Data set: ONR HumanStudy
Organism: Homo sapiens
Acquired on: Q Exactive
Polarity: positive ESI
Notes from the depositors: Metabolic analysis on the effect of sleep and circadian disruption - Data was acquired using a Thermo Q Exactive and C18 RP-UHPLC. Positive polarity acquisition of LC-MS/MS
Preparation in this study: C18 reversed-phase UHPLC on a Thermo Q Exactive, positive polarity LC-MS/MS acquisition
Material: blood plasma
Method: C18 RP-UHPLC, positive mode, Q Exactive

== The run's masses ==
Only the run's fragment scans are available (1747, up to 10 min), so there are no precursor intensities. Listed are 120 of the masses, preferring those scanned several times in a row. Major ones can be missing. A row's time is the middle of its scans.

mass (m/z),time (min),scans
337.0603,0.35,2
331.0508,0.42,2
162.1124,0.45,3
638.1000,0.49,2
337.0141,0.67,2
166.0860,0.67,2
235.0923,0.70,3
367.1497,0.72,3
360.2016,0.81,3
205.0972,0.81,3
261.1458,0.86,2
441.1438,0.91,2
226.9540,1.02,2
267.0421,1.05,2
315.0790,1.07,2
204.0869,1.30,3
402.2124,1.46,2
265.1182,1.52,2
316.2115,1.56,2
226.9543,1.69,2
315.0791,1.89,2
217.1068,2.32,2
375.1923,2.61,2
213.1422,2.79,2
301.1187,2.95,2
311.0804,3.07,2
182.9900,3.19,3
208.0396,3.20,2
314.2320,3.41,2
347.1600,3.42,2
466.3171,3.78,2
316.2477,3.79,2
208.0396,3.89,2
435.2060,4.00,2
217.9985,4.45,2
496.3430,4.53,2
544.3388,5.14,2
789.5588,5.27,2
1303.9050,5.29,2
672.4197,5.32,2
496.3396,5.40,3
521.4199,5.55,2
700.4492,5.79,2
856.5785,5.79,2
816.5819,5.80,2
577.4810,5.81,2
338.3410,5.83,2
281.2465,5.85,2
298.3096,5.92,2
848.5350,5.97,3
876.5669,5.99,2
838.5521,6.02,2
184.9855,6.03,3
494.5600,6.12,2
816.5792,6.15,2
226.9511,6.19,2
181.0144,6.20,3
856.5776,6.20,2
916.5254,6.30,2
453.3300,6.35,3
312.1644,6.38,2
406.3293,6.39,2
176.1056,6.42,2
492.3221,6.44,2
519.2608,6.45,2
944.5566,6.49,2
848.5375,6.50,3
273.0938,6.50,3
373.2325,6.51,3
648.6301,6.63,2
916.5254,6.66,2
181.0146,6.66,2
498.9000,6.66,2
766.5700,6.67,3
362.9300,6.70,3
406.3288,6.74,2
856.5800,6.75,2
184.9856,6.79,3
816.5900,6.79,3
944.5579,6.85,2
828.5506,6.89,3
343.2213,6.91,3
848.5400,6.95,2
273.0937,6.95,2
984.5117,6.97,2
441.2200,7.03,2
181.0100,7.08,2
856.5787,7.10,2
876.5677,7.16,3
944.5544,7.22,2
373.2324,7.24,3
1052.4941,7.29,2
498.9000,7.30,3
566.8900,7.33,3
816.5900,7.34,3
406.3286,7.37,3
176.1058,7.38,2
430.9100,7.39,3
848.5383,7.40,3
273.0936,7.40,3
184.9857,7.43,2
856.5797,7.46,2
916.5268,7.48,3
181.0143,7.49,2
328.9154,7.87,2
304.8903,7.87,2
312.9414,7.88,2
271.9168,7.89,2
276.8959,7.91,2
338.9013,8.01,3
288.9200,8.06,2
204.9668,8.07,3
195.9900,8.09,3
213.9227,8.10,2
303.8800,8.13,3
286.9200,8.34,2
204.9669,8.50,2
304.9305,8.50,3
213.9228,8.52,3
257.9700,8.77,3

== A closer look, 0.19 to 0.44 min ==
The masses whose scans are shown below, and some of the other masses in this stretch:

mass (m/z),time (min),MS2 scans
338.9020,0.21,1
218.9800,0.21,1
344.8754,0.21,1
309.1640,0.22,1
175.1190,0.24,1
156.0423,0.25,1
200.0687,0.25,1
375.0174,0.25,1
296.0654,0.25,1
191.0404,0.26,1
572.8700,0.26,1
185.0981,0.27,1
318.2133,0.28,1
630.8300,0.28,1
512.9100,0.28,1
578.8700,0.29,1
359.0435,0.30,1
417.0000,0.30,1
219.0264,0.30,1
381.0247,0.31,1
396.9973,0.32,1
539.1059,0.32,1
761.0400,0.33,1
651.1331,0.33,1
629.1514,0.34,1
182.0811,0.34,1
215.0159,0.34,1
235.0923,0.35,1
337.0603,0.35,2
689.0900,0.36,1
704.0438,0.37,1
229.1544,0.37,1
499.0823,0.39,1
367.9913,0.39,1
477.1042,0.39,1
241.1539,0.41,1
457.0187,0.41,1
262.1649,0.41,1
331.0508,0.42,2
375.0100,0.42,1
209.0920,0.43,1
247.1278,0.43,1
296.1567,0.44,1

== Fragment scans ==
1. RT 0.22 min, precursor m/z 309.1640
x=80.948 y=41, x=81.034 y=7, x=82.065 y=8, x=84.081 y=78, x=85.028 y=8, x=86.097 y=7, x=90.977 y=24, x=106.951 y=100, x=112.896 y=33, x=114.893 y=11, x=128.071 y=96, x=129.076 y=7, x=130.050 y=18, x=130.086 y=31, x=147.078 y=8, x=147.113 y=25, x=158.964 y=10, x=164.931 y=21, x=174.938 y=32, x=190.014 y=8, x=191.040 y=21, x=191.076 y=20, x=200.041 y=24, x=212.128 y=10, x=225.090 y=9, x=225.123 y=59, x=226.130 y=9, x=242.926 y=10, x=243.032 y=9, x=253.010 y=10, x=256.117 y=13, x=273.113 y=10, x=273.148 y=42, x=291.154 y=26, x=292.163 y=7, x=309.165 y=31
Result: The ion is C12H25N2O7+. Some main peaks are unassigned, so the spectrum may be mixed.

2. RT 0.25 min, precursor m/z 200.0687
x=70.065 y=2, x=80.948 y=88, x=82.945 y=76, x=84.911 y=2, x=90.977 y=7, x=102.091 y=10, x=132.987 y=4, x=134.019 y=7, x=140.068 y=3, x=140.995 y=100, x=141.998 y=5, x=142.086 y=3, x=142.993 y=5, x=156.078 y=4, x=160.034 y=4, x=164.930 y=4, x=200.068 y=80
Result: Tentative composition C7H15KNO3+. This ion alone may not settle the call.

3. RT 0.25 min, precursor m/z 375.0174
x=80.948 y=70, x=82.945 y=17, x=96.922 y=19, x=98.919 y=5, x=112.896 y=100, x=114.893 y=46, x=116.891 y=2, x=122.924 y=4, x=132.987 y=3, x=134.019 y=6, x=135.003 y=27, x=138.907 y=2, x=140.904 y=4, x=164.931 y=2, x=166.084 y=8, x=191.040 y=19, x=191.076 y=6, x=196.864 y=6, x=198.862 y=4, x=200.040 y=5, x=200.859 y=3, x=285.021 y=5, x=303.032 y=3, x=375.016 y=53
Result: Reads as inorganic or metal-containing ion.

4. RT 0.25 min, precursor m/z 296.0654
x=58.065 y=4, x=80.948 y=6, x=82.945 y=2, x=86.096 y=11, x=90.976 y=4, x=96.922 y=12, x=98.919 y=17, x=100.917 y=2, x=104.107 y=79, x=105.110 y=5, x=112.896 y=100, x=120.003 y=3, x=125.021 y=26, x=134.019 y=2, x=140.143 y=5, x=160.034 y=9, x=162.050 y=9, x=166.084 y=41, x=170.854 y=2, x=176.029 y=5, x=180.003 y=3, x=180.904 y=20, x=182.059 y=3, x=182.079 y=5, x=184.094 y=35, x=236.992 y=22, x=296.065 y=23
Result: The ion is C8H20KNO6P+. A better scan would help confirm this.

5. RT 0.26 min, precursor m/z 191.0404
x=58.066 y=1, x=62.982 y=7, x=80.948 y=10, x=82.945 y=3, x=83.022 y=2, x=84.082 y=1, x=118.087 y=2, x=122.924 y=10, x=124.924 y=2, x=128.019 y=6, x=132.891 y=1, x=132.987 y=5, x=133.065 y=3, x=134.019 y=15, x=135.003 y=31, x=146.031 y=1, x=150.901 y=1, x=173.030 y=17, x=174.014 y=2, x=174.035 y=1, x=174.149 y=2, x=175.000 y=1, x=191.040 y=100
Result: Neutral losses: H2O to 173.030.

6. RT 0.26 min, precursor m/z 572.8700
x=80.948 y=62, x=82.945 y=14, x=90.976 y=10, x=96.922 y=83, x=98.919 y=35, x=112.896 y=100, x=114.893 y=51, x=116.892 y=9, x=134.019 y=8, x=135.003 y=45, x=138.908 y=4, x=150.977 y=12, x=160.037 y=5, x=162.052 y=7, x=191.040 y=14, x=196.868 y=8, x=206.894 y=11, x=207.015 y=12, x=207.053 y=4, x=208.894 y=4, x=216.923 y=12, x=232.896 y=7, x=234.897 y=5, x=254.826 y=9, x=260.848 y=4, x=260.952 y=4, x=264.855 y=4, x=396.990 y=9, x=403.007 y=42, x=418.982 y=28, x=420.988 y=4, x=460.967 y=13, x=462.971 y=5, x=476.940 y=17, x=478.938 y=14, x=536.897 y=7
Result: Reads as inorganic or metal-containing ion.

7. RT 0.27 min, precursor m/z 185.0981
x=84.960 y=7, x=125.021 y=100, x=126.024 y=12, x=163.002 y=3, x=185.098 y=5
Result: Likely formula C7H15NO3 ([M+Na]+, ion C7H15NNaO3+). What was isolated is the M+1 isotope of that ion.

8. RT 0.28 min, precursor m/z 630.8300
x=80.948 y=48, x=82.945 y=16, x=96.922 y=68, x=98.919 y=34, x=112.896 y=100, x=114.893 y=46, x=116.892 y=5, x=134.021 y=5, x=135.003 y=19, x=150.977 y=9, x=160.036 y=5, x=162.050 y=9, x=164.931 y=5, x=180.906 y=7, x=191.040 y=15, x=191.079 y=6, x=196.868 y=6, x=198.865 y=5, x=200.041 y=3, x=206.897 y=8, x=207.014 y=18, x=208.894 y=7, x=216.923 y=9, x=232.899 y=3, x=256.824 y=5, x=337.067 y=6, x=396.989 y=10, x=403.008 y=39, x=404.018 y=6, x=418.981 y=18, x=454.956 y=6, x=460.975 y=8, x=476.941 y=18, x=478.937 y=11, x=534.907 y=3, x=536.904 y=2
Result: Reads as inorganic or metal-containing ion.

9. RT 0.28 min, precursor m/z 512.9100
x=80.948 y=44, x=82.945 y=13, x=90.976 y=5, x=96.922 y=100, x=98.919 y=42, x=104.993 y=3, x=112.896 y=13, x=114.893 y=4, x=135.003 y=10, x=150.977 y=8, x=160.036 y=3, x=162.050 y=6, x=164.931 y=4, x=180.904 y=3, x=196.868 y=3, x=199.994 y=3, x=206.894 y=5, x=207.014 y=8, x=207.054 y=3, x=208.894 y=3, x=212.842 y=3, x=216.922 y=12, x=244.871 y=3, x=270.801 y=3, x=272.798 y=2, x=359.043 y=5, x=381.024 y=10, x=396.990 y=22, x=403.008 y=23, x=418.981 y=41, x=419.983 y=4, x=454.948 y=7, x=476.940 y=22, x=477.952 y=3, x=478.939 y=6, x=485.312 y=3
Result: Reads as inorganic or metal-containing ion.

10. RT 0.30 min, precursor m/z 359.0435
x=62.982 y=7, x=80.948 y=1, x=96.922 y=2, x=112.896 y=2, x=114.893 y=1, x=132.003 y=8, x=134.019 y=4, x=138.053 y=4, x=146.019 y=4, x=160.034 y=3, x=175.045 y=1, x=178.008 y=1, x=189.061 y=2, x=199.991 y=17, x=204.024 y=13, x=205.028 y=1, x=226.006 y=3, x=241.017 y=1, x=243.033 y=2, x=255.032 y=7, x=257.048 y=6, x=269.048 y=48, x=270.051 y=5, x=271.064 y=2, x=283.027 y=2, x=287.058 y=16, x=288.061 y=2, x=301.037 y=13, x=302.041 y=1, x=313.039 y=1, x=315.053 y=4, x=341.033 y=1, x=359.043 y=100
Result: Tentative formulas, best first: C15H11N4O5S+, score 0.19.

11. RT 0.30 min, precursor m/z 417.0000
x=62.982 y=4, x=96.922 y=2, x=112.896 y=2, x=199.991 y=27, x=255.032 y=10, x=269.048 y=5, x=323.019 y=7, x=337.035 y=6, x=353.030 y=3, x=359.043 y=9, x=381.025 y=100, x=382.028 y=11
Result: Tentative formulas, best first: C19H15BrClN2O2+, score 0.19. Neutral losses: HCl to 381.025.

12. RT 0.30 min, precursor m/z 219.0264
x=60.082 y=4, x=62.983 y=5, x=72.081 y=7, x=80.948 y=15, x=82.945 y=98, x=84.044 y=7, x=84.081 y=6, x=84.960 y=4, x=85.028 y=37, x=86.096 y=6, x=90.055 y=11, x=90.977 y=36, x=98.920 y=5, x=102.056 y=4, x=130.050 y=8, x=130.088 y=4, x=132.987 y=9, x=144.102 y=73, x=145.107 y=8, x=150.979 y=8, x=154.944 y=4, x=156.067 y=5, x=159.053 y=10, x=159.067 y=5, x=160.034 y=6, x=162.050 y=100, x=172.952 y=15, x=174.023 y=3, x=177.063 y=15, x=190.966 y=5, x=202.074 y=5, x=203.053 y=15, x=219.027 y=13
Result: Fragments with one fitting formula: 130.050 C5H8NO3+, 90.055 C3H8NO2+, 85.028 C4H5O2+, 84.044 C4H6NO+. Possible markers: 85.028 (the acylcarnitine marker).

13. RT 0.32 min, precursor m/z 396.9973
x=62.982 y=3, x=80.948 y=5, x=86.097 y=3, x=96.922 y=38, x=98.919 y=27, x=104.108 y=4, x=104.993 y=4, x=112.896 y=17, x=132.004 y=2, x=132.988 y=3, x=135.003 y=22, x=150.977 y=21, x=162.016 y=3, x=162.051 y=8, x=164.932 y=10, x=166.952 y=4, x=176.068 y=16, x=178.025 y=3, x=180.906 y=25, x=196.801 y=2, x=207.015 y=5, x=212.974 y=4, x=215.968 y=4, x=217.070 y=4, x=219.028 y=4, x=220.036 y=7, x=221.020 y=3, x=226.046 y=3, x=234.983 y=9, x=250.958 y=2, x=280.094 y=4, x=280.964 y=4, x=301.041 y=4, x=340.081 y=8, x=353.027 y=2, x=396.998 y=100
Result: Fragments with one fitting formula: 104.108 C5H14NO+, 86.097 C5H12N+.

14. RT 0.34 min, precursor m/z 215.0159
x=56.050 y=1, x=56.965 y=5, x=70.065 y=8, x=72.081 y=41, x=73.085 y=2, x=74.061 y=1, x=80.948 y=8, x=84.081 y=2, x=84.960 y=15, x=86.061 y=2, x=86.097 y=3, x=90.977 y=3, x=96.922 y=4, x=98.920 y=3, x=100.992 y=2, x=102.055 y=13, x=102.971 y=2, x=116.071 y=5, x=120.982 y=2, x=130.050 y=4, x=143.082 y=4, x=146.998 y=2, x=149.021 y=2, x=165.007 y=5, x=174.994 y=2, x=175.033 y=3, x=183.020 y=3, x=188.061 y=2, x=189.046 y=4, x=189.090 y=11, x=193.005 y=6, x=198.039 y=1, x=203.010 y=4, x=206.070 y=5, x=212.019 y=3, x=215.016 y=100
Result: No confident match or formula.

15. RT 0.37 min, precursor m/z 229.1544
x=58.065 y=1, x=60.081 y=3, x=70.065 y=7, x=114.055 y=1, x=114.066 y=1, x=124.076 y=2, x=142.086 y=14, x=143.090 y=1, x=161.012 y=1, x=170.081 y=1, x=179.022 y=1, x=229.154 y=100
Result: Likely Tmap, CC(C(=O)N1CCCC1C(=O)[O-])[N+](C)(C)C (C11H21N2O3, [M]+). Class: Carboxylic acids and derivatives.
Fragment ions:
- m/z 58.065 C3H8N+
- m/z 60.081 C3H10N+ protonated trimethylamine
- m/z 70.065 C4H8N+ pyrrolinium (proline/pyrrolidine immonium)
- m/z 114.055 C5H8NO2+
- m/z 124.076 C7H10NO+
- m/z 142.086 C7H12NO2+
- m/z 170.081 C8H12NO3+
- m/z 229.154 precursor
Chance of each structure for C11H20N2O3 [M]+:
- 71% Tmap, CC(C(=O)N1CCCC1C(=O)[O-])[N+](C)(C)C
- 29% none of these

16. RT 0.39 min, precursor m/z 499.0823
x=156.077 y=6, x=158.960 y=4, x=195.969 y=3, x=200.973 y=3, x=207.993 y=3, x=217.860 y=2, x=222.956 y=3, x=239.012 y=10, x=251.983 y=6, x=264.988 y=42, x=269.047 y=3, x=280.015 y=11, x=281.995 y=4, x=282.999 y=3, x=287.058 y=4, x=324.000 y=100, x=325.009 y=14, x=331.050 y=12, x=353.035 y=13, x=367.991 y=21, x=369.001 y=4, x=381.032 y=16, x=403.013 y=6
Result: Likely iron adduct ion: FeC16H29NO11S+.

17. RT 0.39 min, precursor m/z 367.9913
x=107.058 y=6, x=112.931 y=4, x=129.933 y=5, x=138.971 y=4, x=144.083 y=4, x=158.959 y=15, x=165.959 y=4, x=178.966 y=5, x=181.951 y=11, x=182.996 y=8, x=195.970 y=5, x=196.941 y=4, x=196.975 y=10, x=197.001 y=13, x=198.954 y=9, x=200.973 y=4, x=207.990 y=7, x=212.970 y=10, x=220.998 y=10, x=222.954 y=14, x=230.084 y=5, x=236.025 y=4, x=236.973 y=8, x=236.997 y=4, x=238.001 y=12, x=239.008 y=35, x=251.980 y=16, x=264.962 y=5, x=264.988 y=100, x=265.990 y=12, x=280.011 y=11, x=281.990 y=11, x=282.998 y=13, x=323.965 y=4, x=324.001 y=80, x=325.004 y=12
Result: Reads as metal adduct ion.

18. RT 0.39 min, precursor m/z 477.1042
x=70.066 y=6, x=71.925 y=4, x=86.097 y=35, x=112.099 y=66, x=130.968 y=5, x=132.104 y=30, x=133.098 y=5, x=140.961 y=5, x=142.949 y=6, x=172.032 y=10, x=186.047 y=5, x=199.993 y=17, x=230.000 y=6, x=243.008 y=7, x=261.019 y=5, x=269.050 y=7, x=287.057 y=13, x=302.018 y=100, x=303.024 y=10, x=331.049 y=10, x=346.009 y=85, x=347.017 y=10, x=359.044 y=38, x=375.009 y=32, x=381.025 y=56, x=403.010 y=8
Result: Fragments with one fitting formula: 86.097 C5H12N+, 70.066 C4H8N+. Possible markers: 86.097 (leucine or isoleucine immonium).

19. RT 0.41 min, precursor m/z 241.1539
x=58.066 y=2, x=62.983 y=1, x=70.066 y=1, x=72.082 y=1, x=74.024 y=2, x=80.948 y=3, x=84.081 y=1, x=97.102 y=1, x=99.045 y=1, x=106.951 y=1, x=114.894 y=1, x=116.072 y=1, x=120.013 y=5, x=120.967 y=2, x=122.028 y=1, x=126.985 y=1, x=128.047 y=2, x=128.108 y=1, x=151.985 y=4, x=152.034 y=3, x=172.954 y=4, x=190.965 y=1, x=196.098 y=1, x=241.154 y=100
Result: Tentative composition C12H21N2O3+. A better scan would help confirm this.

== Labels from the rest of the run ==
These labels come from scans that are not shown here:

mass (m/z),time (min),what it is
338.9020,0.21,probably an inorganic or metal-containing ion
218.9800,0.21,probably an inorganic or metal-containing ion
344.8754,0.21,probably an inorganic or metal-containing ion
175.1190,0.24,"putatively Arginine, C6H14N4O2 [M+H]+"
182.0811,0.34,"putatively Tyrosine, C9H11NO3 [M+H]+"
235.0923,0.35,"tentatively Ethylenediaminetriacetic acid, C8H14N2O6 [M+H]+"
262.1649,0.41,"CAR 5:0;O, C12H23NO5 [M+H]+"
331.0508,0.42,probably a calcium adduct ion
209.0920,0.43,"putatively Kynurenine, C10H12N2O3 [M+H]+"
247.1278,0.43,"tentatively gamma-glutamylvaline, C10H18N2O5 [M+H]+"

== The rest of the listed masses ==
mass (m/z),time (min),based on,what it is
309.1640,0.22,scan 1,probably C12H25N2O7+ (the spectrum may be mixed)
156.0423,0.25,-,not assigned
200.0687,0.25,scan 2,tentatively C7H15KNO3+
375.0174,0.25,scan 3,probably an inorganic or metal-containing ion
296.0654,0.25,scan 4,probably C8H20KNO6P+
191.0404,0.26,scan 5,not assigned
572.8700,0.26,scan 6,probably an inorganic or metal-containing ion
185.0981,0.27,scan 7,perhaps an isotope peak of C7H15NNaO3+
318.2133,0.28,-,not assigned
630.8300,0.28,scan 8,probably an inorganic or metal-containing ion
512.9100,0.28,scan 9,probably an inorganic or metal-containing ion
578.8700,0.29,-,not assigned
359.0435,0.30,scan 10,not assigned
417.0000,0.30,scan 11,not assigned
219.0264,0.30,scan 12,not assigned
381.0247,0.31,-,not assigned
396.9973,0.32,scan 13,not assigned
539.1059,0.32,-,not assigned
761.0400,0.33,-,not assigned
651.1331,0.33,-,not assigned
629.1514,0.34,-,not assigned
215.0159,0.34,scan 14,not assigned
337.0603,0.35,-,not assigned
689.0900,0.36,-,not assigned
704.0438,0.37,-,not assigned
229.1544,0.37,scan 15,"likely Tmap, C11H21N2O3 [M]+"
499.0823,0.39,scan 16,probably an iron adduct ion
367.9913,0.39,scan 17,probably a metal adduct ion
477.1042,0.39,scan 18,not assigned
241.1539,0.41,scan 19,tentatively C12H21N2O3+
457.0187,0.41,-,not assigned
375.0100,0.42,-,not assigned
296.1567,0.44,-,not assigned